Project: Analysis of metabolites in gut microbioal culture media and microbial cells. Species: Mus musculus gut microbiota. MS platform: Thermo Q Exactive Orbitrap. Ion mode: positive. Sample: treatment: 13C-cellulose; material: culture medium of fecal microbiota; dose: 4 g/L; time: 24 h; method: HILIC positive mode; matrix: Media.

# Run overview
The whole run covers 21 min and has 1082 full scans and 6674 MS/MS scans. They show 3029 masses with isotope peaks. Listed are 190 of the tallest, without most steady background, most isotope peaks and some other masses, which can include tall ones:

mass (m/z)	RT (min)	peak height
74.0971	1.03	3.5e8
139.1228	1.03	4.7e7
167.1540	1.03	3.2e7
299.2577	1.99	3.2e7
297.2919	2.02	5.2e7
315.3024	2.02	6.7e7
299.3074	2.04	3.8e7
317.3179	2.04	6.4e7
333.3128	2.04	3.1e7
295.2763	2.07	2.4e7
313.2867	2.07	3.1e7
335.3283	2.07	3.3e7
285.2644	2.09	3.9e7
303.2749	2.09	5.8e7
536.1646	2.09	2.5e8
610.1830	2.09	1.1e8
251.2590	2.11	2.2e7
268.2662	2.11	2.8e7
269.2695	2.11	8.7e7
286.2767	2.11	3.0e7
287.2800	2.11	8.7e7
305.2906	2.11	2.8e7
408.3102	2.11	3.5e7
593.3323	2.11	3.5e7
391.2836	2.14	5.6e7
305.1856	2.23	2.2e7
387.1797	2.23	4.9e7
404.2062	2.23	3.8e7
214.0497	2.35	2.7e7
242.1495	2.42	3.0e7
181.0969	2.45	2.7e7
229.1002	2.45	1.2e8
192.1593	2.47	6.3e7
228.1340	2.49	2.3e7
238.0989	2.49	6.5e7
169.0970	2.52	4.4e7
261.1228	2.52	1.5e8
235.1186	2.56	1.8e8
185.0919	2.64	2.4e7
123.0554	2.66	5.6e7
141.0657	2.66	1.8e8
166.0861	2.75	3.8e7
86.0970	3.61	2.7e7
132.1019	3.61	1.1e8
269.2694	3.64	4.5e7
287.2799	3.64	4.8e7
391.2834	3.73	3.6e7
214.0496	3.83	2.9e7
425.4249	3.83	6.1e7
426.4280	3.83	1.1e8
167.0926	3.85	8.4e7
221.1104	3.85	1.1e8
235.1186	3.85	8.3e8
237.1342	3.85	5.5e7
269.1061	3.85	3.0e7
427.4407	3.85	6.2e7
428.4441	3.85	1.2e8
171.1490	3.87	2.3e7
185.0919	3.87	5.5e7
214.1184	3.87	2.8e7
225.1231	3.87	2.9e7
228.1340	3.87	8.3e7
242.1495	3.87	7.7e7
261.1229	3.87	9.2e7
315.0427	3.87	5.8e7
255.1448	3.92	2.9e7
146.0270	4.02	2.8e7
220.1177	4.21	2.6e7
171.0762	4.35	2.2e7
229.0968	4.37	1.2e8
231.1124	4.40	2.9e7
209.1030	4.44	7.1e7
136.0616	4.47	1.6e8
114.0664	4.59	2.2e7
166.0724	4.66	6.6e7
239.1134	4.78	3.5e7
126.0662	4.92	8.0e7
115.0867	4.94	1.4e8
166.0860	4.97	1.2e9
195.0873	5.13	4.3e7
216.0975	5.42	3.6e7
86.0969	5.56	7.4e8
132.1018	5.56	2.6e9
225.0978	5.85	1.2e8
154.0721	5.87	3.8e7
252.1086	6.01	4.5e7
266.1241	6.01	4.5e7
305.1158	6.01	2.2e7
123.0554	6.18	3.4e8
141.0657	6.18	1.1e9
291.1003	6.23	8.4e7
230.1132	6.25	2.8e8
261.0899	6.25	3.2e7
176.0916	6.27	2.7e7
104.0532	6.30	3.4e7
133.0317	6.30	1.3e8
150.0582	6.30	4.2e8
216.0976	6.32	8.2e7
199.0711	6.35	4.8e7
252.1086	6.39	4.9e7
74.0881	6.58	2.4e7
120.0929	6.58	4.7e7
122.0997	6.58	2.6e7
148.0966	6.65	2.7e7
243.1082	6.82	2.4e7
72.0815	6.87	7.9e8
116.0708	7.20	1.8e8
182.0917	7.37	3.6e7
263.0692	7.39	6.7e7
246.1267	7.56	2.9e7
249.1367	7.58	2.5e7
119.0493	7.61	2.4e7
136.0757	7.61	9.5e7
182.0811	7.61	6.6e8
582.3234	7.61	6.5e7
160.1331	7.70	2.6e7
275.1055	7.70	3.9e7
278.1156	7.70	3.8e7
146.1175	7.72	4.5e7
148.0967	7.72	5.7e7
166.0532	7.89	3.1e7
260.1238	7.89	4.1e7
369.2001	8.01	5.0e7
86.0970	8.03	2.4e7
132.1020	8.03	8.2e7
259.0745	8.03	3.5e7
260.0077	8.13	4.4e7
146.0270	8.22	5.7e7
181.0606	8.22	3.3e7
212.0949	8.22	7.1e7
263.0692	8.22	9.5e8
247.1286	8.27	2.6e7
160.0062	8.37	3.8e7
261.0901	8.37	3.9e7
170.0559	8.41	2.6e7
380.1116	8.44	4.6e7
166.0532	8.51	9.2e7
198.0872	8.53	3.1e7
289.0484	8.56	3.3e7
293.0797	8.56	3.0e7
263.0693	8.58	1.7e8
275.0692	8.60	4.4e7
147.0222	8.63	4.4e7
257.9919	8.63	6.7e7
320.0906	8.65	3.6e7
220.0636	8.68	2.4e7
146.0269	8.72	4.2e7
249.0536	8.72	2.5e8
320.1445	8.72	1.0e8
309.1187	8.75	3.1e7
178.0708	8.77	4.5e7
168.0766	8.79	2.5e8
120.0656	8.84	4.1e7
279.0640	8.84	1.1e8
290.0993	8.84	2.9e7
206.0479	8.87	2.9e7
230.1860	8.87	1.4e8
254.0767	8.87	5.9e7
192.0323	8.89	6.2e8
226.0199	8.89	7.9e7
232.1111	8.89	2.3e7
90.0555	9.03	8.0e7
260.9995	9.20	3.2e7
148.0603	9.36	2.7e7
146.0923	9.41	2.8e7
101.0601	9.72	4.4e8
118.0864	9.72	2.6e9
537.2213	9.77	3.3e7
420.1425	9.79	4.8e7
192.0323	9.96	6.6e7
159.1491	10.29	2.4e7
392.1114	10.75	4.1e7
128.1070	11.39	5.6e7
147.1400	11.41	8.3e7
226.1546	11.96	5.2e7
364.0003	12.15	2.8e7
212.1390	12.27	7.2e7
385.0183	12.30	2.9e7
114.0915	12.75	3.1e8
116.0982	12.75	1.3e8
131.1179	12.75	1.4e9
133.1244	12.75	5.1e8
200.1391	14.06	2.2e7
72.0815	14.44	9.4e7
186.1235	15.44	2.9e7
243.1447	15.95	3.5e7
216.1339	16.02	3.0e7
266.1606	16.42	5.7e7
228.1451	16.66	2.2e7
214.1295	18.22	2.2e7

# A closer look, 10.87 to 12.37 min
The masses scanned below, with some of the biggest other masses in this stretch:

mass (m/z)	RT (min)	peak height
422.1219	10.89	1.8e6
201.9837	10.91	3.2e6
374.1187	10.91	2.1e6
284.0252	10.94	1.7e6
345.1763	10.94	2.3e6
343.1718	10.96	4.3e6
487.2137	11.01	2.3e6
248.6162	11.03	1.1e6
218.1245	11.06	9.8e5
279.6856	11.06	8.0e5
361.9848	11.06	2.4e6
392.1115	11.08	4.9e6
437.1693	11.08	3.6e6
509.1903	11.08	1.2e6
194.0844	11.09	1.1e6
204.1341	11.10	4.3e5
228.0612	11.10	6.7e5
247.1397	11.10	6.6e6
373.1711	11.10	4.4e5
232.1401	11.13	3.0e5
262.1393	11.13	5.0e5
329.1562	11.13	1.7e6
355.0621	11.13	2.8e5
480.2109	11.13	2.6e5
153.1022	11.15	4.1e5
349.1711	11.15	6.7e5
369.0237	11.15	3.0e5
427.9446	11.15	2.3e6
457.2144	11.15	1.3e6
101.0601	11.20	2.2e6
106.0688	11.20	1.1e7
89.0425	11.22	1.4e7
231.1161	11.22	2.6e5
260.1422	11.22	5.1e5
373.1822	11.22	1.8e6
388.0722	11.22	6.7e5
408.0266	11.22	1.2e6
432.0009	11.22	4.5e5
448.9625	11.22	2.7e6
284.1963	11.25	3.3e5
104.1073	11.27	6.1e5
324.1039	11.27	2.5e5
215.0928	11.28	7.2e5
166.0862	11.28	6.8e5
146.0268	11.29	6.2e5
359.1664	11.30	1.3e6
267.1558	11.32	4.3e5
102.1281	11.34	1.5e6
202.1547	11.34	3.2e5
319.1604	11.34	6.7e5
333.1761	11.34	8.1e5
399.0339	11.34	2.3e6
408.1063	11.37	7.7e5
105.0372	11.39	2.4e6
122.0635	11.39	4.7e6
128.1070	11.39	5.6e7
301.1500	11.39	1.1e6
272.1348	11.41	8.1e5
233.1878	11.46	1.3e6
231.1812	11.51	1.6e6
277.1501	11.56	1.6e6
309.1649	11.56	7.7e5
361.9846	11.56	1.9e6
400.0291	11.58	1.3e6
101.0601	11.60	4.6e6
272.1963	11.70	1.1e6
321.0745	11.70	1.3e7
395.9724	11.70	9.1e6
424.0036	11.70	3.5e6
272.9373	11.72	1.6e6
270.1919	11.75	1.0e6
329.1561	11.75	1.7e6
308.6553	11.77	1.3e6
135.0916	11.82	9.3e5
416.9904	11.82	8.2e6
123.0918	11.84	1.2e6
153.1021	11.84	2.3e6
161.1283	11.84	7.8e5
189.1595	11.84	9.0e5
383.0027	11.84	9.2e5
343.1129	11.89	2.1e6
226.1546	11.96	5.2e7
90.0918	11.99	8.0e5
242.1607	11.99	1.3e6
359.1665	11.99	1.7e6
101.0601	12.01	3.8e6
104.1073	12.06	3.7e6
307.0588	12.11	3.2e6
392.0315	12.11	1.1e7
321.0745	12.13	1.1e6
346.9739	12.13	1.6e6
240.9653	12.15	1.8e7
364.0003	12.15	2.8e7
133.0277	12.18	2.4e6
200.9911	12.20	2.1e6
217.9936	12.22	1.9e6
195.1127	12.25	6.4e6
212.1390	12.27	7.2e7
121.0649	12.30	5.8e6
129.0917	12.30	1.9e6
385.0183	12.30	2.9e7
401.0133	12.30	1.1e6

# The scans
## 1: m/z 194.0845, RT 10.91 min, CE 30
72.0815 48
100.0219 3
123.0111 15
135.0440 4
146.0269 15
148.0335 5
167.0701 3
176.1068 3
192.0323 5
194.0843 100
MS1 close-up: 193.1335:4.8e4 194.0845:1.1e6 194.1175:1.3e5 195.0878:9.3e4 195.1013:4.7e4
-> Ion formula C7H16NO3S+; adduct and structure open. Likely class: Organic sulfonic acids and derivatives.
Possible structures (probability):
  C=C[N+](C)(C)CCCS(=O)(=O)O as [M]+ (in silico), p=0.15
  3-[2-hydroxypropyl(methyl)amino]propane-1-sulfonic acid, CC(O)CN(C)CCCS(=O)(=O)O as [M+H-H2O]+, p=0.08
  C[N+](C)(CCO)CCCS(=O)(=O)[O-] as [M+H-H2O]+, p=0.06
  not listed, p=0.71
Fragment ions:
  m/z 72.0815 C4H10N+
  m/z 100.0219 C4H6NS+
  m/z 123.0111 C3H7O3S+ (C4H9N lost)
  m/z 146.0269 C5H8NO2S+
  m/z 194.0843 C7H16NO3S+ precursor

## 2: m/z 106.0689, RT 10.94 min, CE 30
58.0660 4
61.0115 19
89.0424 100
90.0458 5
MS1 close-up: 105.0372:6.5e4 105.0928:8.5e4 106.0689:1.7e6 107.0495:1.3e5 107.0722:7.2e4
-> Ion formula C4H12NS+; adduct and structure open. Likely class: Thioethers.
Fragment ions:
  m/z 58.0660 C3H8N+ (CH4S lost)
  m/z 61.0115 C2H5S+ (C2H7N lost)
  m/z 89.0424 C4H9S+ (NH3 lost)

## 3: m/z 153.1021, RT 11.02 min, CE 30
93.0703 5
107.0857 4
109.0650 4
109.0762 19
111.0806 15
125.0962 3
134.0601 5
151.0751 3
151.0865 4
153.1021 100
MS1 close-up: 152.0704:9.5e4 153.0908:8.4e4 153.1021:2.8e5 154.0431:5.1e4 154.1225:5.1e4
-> C8H13N2O+; most likely C8H12N2O as [M+H]+. No structure assigned.
Fragment ions:
  m/z 93.0703 C7H9+ (CH4N2O lost)
  m/z 109.0650 C7H9O+ (CH4N2 lost)
  m/z 109.0762 C6H9N2+ (C2H4O lost)
  m/z 111.0806 C7H11O+ (CH2N2 lost)
  m/z 153.1021 C8H13N2O+ precursor

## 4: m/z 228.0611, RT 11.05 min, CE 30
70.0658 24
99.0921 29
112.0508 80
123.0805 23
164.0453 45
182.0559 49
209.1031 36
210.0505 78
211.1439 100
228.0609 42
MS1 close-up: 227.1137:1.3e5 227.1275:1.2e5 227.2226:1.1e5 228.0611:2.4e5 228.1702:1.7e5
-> C8H10N3O5+; most likely C8H9N3O5 as [M+H]+. No structure assigned. The spectrum may be mixed.

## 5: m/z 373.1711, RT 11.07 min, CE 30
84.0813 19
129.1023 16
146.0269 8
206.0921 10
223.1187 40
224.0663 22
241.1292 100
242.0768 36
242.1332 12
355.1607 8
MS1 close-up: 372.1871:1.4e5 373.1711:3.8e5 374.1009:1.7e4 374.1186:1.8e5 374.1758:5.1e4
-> C15H25N4O7+; most likely C15H24N4O7 as [M+H]+. No structure assigned.
Fragment ions:
  m/z 84.0813 C5H10N+
  m/z 129.1023 C6H13N2O+
  m/z 206.0921 C10H12N3O2+
  m/z 224.0663 C9H10N3O4+
  m/z 242.0768 C9H12N3O5+
  m/z 355.1607 C15H23N4O6+ (H2O lost)

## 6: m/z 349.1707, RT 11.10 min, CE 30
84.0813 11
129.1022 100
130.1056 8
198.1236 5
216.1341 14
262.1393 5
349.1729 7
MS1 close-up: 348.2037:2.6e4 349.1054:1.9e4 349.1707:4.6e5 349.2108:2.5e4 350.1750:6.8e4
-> Best ion formula, uncertain: C13H25N4O7+. Another ion of the same compound would help confirm this.
Fragment ions:
  m/z 84.0813 C5H10N+
  m/z 129.1022 C6H13N2O+
  m/z 198.1236 C9H16N3O2+
  m/z 216.1341 C9H18N3O3+
  m/z 262.1393 C10H20N3O5+ (C3H5NO2 lost)
  m/z 349.1729 C13H25N4O7+ precursor

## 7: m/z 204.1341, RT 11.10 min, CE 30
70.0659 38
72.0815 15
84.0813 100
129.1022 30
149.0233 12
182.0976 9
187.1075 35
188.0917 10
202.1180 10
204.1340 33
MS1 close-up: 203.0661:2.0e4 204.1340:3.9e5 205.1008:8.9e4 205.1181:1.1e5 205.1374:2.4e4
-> C8H18N3O3+; most likely C8H17N3O3 as [M+H]+. No structure assigned. Likely class: Carboxylic acids and derivatives.
Fragment ions:
  m/z 70.0659 C4H8N+
  m/z 72.0815 C4H10N+
  m/z 84.0813 C5H10N+
  m/z 129.1022 C6H13N2O+ (C2H5NO2 lost)
  m/z 187.1075 C8H15N2O3+ (NH3 lost)
  m/z 204.1340 C8H18N3O3+ precursor

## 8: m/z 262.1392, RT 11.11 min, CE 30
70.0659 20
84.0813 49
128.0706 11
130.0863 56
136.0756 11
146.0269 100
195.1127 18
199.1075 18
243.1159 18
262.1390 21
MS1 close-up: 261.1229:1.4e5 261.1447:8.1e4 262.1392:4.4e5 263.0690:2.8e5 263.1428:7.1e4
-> C10H20N3O5+; most likely C10H19N3O5 as [M+H]+. No structure assigned.
Fragment ions:
  m/z 70.0659 C4H8N+
  m/z 84.0813 C5H10N+
  m/z 128.0706 C6H10NO2+
  m/z 130.0863 C6H12NO2+
  m/z 136.0756 C8H10NO+
  m/z 199.1075 C9H15N2O3+ (CH5NO2 lost)
  m/z 262.1390 C10H20N3O5+ precursor

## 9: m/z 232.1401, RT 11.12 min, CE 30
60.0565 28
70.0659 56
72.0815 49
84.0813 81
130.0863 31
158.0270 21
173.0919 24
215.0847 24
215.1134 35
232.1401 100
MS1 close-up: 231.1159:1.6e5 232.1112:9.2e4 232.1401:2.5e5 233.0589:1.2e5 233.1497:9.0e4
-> Best ion formula, uncertain: C8H18N5O3+.
Fragment ions:
  m/z 70.0659 C4H8N+
  m/z 72.0815 C4H10N+
  m/z 84.0813 C5H10N+
  m/z 130.0863 C6H12NO2+
  m/z 173.0919 C7H13N2O3+ (CH5N3 lost)
  m/z 215.1134 C8H15N4O3+ (NH3 lost)
  m/z 232.1401 C8H18N5O3+ precursor

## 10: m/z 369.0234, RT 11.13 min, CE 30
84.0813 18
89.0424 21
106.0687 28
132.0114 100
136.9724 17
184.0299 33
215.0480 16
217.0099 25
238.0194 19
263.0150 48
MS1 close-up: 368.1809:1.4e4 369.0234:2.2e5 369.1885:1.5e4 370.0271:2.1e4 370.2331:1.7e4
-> Tentative formulas, best first: C10H13N2O11S+ 0.67. If right, neutral C10H12N2O11S, [M+H]+. Assuming C10H13N2O11S+: fragments: 263.0150 C7H7N2O9+, 238.0194 C6H8NO9+, 217.0099 C6H5N2O7+, 132.0114 C4H6NO2S+, 89.0424 C4H9S+, 84.0813 C5H10N+.

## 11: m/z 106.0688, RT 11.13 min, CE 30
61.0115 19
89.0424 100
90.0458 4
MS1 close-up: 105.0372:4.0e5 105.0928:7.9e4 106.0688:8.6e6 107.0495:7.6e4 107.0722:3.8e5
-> Ion formula C4H12NS+; adduct and structure open. Likely class: Thioethers.
Fragment ions:
  m/z 61.0115 C2H5S+ (C2H7N lost)
  m/z 89.0424 C4H9S+ (NH3 lost)

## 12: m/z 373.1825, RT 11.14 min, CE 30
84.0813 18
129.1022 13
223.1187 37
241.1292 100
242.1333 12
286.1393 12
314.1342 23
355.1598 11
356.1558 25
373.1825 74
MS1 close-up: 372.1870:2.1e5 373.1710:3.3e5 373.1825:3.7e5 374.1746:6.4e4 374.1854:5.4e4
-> Precursor loses NH3 to 356.1558. Low-mass fragments fit 84.0813 C5H10N+.

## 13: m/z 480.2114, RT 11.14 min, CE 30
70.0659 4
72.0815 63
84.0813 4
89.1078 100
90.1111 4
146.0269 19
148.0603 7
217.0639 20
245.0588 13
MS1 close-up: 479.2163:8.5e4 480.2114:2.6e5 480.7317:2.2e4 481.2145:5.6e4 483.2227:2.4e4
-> Low-mass fragments fit 89.1078 C4H13N2+, 72.0815 C4H10N+.

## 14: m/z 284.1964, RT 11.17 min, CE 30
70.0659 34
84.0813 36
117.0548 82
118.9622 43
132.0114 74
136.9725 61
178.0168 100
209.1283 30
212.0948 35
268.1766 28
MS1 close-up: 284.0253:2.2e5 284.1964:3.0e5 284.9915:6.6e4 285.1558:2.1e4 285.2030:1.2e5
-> Best ion formula, uncertain: C14H26N3O3+. The call may need more than this one scan.

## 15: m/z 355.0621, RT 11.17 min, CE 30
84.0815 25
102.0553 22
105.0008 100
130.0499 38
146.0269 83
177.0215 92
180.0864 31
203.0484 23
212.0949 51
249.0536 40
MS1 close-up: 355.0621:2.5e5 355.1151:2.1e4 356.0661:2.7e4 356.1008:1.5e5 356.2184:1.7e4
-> Tentative formulas, best first: C11H19N2O7S2+ 0.87. If right, neutral C11H18N2O7S2, [M+H]+. Assuming C11H19N2O7S2+: fragment formulas: 249.0536 C8H13N2O5S+, 203.0484 C7H11N2O3S+, 180.0864 C6H14NO5+, 177.0215 C6H9O4S+, 146.0269 C5H8NO2S+, 130.0499 C5H8NO3+, 105.0008 C3H5O2S+, 102.0553 C4H8NO2+, 84.0815 C5H10N+.

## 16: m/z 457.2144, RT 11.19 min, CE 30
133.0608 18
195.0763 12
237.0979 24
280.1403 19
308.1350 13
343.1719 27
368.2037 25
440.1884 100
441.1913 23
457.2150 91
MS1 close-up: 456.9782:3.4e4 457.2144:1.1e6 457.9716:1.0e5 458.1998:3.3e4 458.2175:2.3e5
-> Tentative formulas, best first: C16H33N4O11+ 0.84. Assuming C16H33N4O11+: assigned product ions: 440.1884 C16H30N3O11+, 368.2037 C14H30N3O8+, 343.1719 C12H27N2O9+, 308.1350 C12H22NO8+, 280.1403 C11H22NO7+, 195.0763 C9H11N2O3+, 133.0608 C4H9N2O3+. Precursor loses NH3 to 440.1884.

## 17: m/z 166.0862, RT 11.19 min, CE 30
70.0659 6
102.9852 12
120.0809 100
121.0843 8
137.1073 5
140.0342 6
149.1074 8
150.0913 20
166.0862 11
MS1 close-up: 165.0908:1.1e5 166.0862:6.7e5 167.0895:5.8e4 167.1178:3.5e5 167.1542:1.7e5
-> [M+H]+ of C9H11NO2, probably Phenylalanine, NC(Cc1ccccc1)C(=O)O. Likely class: Carboxylic acids and derivatives.
Possible structures for C9H11NO2 [M+H]+ (probability):
  Phenylalanine, NC(Cc1ccccc1)C(=O)O, p=0.86
  not listed, p=0.14
Fragment ions:
  m/z 70.0659 C4H8N+ (C5H4O2 lost)
  m/z 120.0809 C8H10N+ phenylalanine immonium
  m/z 166.0862 C9H12NO2+ precursor

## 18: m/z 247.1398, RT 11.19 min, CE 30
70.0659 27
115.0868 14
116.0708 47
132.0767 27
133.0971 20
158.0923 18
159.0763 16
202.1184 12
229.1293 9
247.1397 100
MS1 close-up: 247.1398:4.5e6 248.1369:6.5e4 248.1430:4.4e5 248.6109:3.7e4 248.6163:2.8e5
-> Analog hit: Targinine | CNC(=N)NCCCC(N)C(=O)O | [M+H]+ | delta +58.0055 | +C2H2O2. That gives C9H18N4O4 ([M+H]+). The scaffold is a hypothesis.
Fragment ions:
  m/z 70.0659 C4H8N+
  m/z 115.0868 C5H11N2O+
  m/z 116.0708 C5H10NO2+
  m/z 132.0767 C4H10N3O2+
  m/z 133.0971 C5H13N2O2+
  m/z 158.0923 C6H12N3O2+ (C3H7NO2 lost)
  m/z 202.1184 C8H16N3O3+ (CH3NO lost)
  m/z 229.1293 C9H17N4O3+ (H2O lost)
  m/z 247.1397 C9H19N4O4+ precursor

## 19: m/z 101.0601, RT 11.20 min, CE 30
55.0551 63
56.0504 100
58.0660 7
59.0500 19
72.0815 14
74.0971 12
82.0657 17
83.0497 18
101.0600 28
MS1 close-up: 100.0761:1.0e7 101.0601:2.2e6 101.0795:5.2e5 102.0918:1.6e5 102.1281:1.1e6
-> C5H9O2+; most likely C5H8O2 as [M+H]+. No structure assigned.

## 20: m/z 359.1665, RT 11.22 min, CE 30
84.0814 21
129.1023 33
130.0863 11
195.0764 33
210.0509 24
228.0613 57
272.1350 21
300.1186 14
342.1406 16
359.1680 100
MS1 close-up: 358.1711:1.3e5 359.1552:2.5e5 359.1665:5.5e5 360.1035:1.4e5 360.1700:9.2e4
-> C13H23N6O6+; most likely C13H22N6O6 as [M+H]+. No structure assigned. A better scan would help confirm this.
Possible structures for C13H22N6O6 [M+H]+ (probability):
  NC(N)=NCCCC1NC(=O)C(CC(=O)NC(CO)C(=O)O)NC1=O (in silico), p=0.10
  not listed, p=0.90
Fragment ions:
  m/z 84.0814 C5H10N+
  m/z 129.1023 C6H13N2O+
  m/z 130.0863 C6H12NO2+
  m/z 195.0764 C9H11N2O3+
  m/z 210.0509 C8H8N3O4+
  m/z 228.0613 C8H10N3O5+
  m/z 272.1350 C10H18N5O4+ (C3H5NO2 lost)
  m/z 300.1186 C12H18N3O6+ (CH5N3 lost)
  m/z 342.1406 C13H20N5O6+ (NH3 lost)
  m/z 359.1680 C13H23N6O6+ precursor

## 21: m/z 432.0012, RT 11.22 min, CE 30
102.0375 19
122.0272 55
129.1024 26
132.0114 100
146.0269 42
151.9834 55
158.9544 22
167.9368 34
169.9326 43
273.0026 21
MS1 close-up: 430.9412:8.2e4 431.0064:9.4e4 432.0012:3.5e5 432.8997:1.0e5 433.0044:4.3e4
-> Tentative formulas, best first: C13H15NNaO10S2+ 0.09.

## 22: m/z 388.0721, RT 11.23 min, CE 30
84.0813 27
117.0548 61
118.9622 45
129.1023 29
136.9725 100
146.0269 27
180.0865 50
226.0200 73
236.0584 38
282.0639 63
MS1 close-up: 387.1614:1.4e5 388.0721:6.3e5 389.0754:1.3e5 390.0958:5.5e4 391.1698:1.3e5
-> Tentative formulas, best first: C12H22NO9S2+ 0.30. Precursor loses C6H10O5 to 226.0200. Low-mass fragments fit 117.0548 C5H9O3+, 84.0813 C5H10N+.

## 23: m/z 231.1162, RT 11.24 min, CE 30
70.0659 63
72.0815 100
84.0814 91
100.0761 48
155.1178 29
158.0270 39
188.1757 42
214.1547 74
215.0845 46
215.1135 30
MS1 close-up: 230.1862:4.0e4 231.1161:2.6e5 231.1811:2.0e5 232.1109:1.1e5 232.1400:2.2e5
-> Best ion formula, uncertain: C10H19N2O2S+.
Fragment ions:
  m/z 70.0659 C4H8N+
  m/z 72.0815 C4H10N+
  m/z 84.0814 C5H10N+
  m/z 100.0761 C5H10NO+
  m/z 155.1178 C8H15N2O+ (C2H4OS lost)
  m/z 158.0270 C6H8NO2S+ (C4H11N lost)
  m/z 215.0845 C9H15N2O2S+ (CH4 lost)

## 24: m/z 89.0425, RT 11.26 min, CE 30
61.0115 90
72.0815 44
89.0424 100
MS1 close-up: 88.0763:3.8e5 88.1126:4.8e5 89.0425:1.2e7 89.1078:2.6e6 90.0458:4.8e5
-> This mass peaks at the same time as that of scan 2, which has this ion among its fragments, so it may be a piece formed before the scan. Without that clue: Best ion formula, uncertain: C4H9S+. The call may need more than this one scan.
Fragment ions:
  m/z 61.0115 C2H5S+ (C2H4 lost)
  m/z 89.0424 C4H9S+ precursor

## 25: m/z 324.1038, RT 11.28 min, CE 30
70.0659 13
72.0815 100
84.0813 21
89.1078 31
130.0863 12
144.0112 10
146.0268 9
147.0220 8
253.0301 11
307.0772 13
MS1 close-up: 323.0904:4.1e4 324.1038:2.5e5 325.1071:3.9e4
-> Tentative formulas, best first: C11H22N3O4S2+ 0.57. If right, neutral C11H21N3O4S2, [M+H]+. Assuming C11H22N3O4S2+: fragment formulas: 307.0772 C11H19N2O4S2+, 253.0301 C7H13N2O4S2+, 147.0220 C4H7N2O2S+, 146.0268 C5H8NO2S+, 144.0112 C5H6NO2S+, 130.0863 C6H12NO2+, 89.1078 C4H13N2+, 84.0813 C5H10N+, 72.0815 C4H10N+, 70.0659 C4H8N+. Precursor loses NH3 to 307.0772.

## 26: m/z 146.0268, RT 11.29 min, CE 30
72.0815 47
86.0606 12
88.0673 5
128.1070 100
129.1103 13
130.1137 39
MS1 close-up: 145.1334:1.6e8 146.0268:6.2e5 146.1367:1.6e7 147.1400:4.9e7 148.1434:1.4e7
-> Best ion formula, uncertain: C5H8NO2S+. Possibly formed in the source. Much of the strong signal is not assigned to this ion. The spectrum may be mixed.

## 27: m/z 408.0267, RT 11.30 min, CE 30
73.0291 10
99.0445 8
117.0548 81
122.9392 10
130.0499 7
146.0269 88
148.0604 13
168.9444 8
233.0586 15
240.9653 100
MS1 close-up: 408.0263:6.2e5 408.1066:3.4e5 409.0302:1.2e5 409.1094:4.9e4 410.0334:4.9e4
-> Low-mass fragments fit 130.0499 C5H8NO3+, 117.0548 C5H9O3+, 99.0445 C5H7O2+, 73.0291 C3H5O2+.

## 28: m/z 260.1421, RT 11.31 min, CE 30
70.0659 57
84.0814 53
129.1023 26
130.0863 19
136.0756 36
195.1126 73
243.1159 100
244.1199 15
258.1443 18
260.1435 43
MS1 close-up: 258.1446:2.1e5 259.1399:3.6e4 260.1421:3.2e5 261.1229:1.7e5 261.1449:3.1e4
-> Best ion formula, uncertain: C11H20N3O4+. What was isolated is the M+2 isotope of that ion.

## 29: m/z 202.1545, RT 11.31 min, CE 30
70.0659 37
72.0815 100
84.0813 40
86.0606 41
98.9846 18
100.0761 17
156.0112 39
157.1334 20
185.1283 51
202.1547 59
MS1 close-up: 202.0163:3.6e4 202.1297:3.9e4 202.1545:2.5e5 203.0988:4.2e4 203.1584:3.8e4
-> Ion formula C9H20N3O2+; adduct and structure open.
Fragment ions:
  m/z 70.0659 C4H8N+
  m/z 72.0815 C4H10N+
  m/z 84.0813 C5H10N+
  m/z 86.0606 C4H8NO+
  m/z 100.0761 C5H10NO+
  m/z 157.1334 C8H17N2O+ (CH3NO lost)
  m/z 185.1283 C9H17N2O2+ (NH3 lost)
  m/z 202.1547 C9H20N3O2+ precursor

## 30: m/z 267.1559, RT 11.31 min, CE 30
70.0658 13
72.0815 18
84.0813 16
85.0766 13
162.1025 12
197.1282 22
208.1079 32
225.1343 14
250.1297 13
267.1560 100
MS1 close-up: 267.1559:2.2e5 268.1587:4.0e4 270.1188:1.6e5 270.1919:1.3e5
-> Tentative formulas, best first: C11H19N6O2+ 0.70. If right, neutral C11H18N6O2, [M+H]+. Assuming C11H19N6O2+: fragments: 250.1297 C11H16N5O2+, 225.1343 C10H17N4O2+, 208.1079 C10H14N3O2+, 162.1025 C9H12N3+, 85.0766 C4H9N2+, 84.0813 C5H10N+, 72.0815 C4H10N+, 70.0658 C4H8N+. Precursor loses NH3 to 250.1297.

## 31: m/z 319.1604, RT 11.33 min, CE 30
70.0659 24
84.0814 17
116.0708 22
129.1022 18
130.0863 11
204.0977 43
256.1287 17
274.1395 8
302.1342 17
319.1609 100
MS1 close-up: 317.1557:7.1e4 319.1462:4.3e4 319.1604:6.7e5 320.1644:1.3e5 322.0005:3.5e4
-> C12H23N4O6+; most likely C12H22N4O6 as [M+H]+. No structure assigned. Likely class: Carboxylic acids and derivatives.
Fragment ions:
  m/z 70.0659 C4H8N+
  m/z 84.0814 C5H10N+
  m/z 116.0708 C5H10NO2+
  m/z 129.1022 C6H13N2O+
  m/z 130.0863 C6H12NO2+
  m/z 204.0977 C7H14N3O4+
  m/z 256.1287 C11H18N3O4+ (CH5NO2 lost)
  m/z 274.1395 C11H20N3O5+ (CH3NO lost)
  m/z 302.1342 C12H20N3O6+ (NH3 lost)
  m/z 319.1609 C12H23N4O6+ precursor

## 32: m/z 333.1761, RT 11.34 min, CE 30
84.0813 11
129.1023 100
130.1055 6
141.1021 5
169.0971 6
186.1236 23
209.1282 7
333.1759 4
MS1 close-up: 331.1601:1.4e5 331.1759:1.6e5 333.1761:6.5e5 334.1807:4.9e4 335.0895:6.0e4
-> C13H25N4O6+; most likely C13H24N4O6 as [M+H]+. No structure assigned.
Fragment ions:
  m/z 84.0813 C5H10N+
  m/z 129.1023 C6H13N2O+
  m/z 141.1021 C7H13N2O+
  m/z 169.0971 C8H13N2O2+
  m/z 186.1236 C8H16N3O2+
  m/z 209.1282 C11H17N2O2+
  m/z 333.1759 C13H25N4O6+ precursor

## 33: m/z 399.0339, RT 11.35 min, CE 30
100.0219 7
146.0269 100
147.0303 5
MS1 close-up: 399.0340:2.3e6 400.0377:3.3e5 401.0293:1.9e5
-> No confident match or formula.

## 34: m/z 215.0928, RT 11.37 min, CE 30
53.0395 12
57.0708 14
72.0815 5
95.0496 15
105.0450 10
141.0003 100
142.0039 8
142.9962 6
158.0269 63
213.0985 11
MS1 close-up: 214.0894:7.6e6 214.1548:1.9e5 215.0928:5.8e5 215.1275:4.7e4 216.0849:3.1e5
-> Precursor loses C6H10O5 to 53.0395. Low-mass fragments fit 105.0450 C6H5N2+, 95.0496 C6H7O+, 72.0815 C4H10N+, 57.0708 C4H9+, 53.0395 C4H5+.

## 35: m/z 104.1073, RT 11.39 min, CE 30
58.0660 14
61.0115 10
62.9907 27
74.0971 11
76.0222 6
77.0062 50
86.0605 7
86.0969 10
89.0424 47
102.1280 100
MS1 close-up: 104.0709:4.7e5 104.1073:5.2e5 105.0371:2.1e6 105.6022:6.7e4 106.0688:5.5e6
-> Best ion formula, uncertain: C5H14NO+. Another ion of the same compound would help confirm this. Much of the strong signal is not assigned to this ion.

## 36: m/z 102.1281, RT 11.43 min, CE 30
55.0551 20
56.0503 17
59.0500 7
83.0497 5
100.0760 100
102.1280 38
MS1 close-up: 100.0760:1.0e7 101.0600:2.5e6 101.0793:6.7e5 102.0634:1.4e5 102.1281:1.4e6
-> Best ion formula, uncertain: C6H16N+. The call may need more than this one scan. Much of the strong signal is not assigned to this ion.

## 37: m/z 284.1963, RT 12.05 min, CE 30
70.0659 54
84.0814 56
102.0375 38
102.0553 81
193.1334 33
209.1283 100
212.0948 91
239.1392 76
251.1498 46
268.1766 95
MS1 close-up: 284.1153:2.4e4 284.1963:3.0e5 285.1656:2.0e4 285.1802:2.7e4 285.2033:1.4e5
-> Best ion formula, uncertain: C14H26N3O3+. The call may need more than this one scan.
Fragment ions:
  m/z 70.0659 C4H8N+
  m/z 84.0814 C5H10N+
  m/z 102.0553 C4H8NO2+
  m/z 193.1334 C11H17N2O+ (C3H9NO2 lost)
  m/z 209.1283 C11H17N2O2+ (C3H9NO lost)
  m/z 239.1392 C12H19N2O3+ (C2H7N lost)

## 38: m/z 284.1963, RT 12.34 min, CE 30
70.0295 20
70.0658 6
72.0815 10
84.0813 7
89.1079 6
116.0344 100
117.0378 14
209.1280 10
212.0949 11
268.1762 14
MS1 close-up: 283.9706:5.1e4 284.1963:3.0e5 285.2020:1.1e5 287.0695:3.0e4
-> Best ion formula, uncertain: C14H26N3O3+. The call may need more than this one scan.
Fragment ions:
  m/z 70.0295 C3H4NO+
  m/z 70.0658 C4H8N+
  m/z 72.0815 C4H10N+
  m/z 84.0813 C5H10N+
  m/z 89.1079 C4H13N2+
  m/z 116.0344 C4H6NO3+
  m/z 209.1280 C11H17N2O2+ (C3H9NO lost)

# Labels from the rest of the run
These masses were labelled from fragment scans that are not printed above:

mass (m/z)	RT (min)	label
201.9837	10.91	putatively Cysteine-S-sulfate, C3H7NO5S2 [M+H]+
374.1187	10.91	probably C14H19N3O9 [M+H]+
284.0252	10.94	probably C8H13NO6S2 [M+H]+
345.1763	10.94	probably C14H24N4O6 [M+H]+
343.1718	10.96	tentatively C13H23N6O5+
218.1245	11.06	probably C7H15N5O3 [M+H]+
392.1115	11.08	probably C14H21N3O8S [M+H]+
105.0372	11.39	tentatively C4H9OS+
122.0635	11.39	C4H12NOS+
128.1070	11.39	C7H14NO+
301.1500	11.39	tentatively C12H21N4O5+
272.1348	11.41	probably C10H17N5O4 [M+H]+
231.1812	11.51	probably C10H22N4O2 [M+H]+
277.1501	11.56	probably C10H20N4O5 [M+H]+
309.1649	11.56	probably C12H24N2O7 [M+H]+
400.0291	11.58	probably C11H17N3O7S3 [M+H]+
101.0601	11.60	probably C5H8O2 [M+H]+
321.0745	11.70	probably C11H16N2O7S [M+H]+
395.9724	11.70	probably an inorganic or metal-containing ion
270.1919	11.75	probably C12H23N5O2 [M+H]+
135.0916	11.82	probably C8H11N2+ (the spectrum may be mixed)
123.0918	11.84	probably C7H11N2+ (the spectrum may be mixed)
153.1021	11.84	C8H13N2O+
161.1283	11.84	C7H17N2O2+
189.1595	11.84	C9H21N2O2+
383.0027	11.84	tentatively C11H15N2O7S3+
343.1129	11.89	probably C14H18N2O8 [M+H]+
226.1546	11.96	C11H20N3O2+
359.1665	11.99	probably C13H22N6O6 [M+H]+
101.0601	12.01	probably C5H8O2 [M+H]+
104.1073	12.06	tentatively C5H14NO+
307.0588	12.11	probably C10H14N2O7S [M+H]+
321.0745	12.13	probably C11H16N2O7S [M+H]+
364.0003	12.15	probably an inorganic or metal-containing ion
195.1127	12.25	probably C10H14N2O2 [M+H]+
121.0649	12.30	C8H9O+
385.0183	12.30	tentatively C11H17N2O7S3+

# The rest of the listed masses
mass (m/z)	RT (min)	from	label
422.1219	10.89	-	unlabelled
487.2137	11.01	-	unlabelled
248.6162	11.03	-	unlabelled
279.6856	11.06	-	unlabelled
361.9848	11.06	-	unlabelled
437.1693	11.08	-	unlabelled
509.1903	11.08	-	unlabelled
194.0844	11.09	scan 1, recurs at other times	C7H16NO3S+ (perhaps background, or a peak's tail)
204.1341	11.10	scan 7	probably C8H17N3O3 [M+H]+
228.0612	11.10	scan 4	probably C8H9N3O5 [M+H]+ (the spectrum may be mixed)
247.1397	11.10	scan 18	probably C9H18N4O4 [M+H]+
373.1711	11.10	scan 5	probably C15H24N4O7 [M+H]+
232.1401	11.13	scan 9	tentatively C8H18N5O3+
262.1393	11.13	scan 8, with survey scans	probably an isotope peak of 260.1422, and not the ion that its scan alone suggests
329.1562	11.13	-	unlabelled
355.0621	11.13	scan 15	unlabelled
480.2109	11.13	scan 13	unlabelled
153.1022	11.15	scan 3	probably C8H12N2O [M+H]+
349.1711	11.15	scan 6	tentatively C13H25N4O7+
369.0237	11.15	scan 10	unlabelled
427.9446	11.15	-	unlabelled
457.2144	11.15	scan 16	unlabelled
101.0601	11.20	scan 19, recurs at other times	probably C5H8O2 [M+H]+ (perhaps background, or a peak's tail)
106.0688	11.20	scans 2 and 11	C4H12NS+
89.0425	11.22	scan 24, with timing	C4H9S+, probably an in-source fragment of the molecule that gives 106.0688 (C4H12NS+)
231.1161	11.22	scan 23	tentatively C10H19N2O2S+
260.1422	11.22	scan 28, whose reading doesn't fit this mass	unlabelled
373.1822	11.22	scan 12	unlabelled
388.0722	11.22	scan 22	unlabelled
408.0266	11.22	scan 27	unlabelled
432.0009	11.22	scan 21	unlabelled
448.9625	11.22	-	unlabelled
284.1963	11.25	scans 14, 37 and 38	tentatively C14H26N3O3+
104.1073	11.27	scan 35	tentatively C5H14NO+ (the spectrum may be mixed)
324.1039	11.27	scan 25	unlabelled
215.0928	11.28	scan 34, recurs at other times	unlabelled (perhaps background, or a peak's tail)
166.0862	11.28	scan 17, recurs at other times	likely Phenylalanine, C9H11NO2 [M+H]+ (perhaps background, or a peak's tail)
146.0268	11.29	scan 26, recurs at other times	tentatively C5H8NO2S+ (the spectrum may be mixed) (perhaps background, or a peak's tail)
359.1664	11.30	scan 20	probably C13H22N6O6 [M+H]+
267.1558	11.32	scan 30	unlabelled
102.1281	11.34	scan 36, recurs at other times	tentatively C6H16N+ (the spectrum may be mixed) (perhaps background, or a peak's tail)
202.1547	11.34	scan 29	C9H20N3O2+
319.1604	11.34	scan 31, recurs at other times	probably C12H22N4O6 [M+H]+ (perhaps background, or a peak's tail)
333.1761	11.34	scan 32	probably C13H24N4O6 [M+H]+
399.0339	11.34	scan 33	unlabelled
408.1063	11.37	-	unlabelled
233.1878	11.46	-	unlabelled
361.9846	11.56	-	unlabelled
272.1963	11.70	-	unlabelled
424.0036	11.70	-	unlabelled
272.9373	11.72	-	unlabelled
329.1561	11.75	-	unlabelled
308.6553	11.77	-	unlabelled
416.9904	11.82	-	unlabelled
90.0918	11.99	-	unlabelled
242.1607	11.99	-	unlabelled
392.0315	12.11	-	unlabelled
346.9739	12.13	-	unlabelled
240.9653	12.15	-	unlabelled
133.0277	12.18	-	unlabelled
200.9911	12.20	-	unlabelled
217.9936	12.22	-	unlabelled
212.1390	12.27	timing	probably [M+NH4]+ of the molecule that gives 195.1127 (C10H14N2O2)
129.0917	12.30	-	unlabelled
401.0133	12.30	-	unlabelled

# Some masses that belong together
- At 12.25 min, 2 masses probably come from one molecule, C10H14N2O2: 195.1127 [M+H]+ and 212.1390 [M+NH4]+.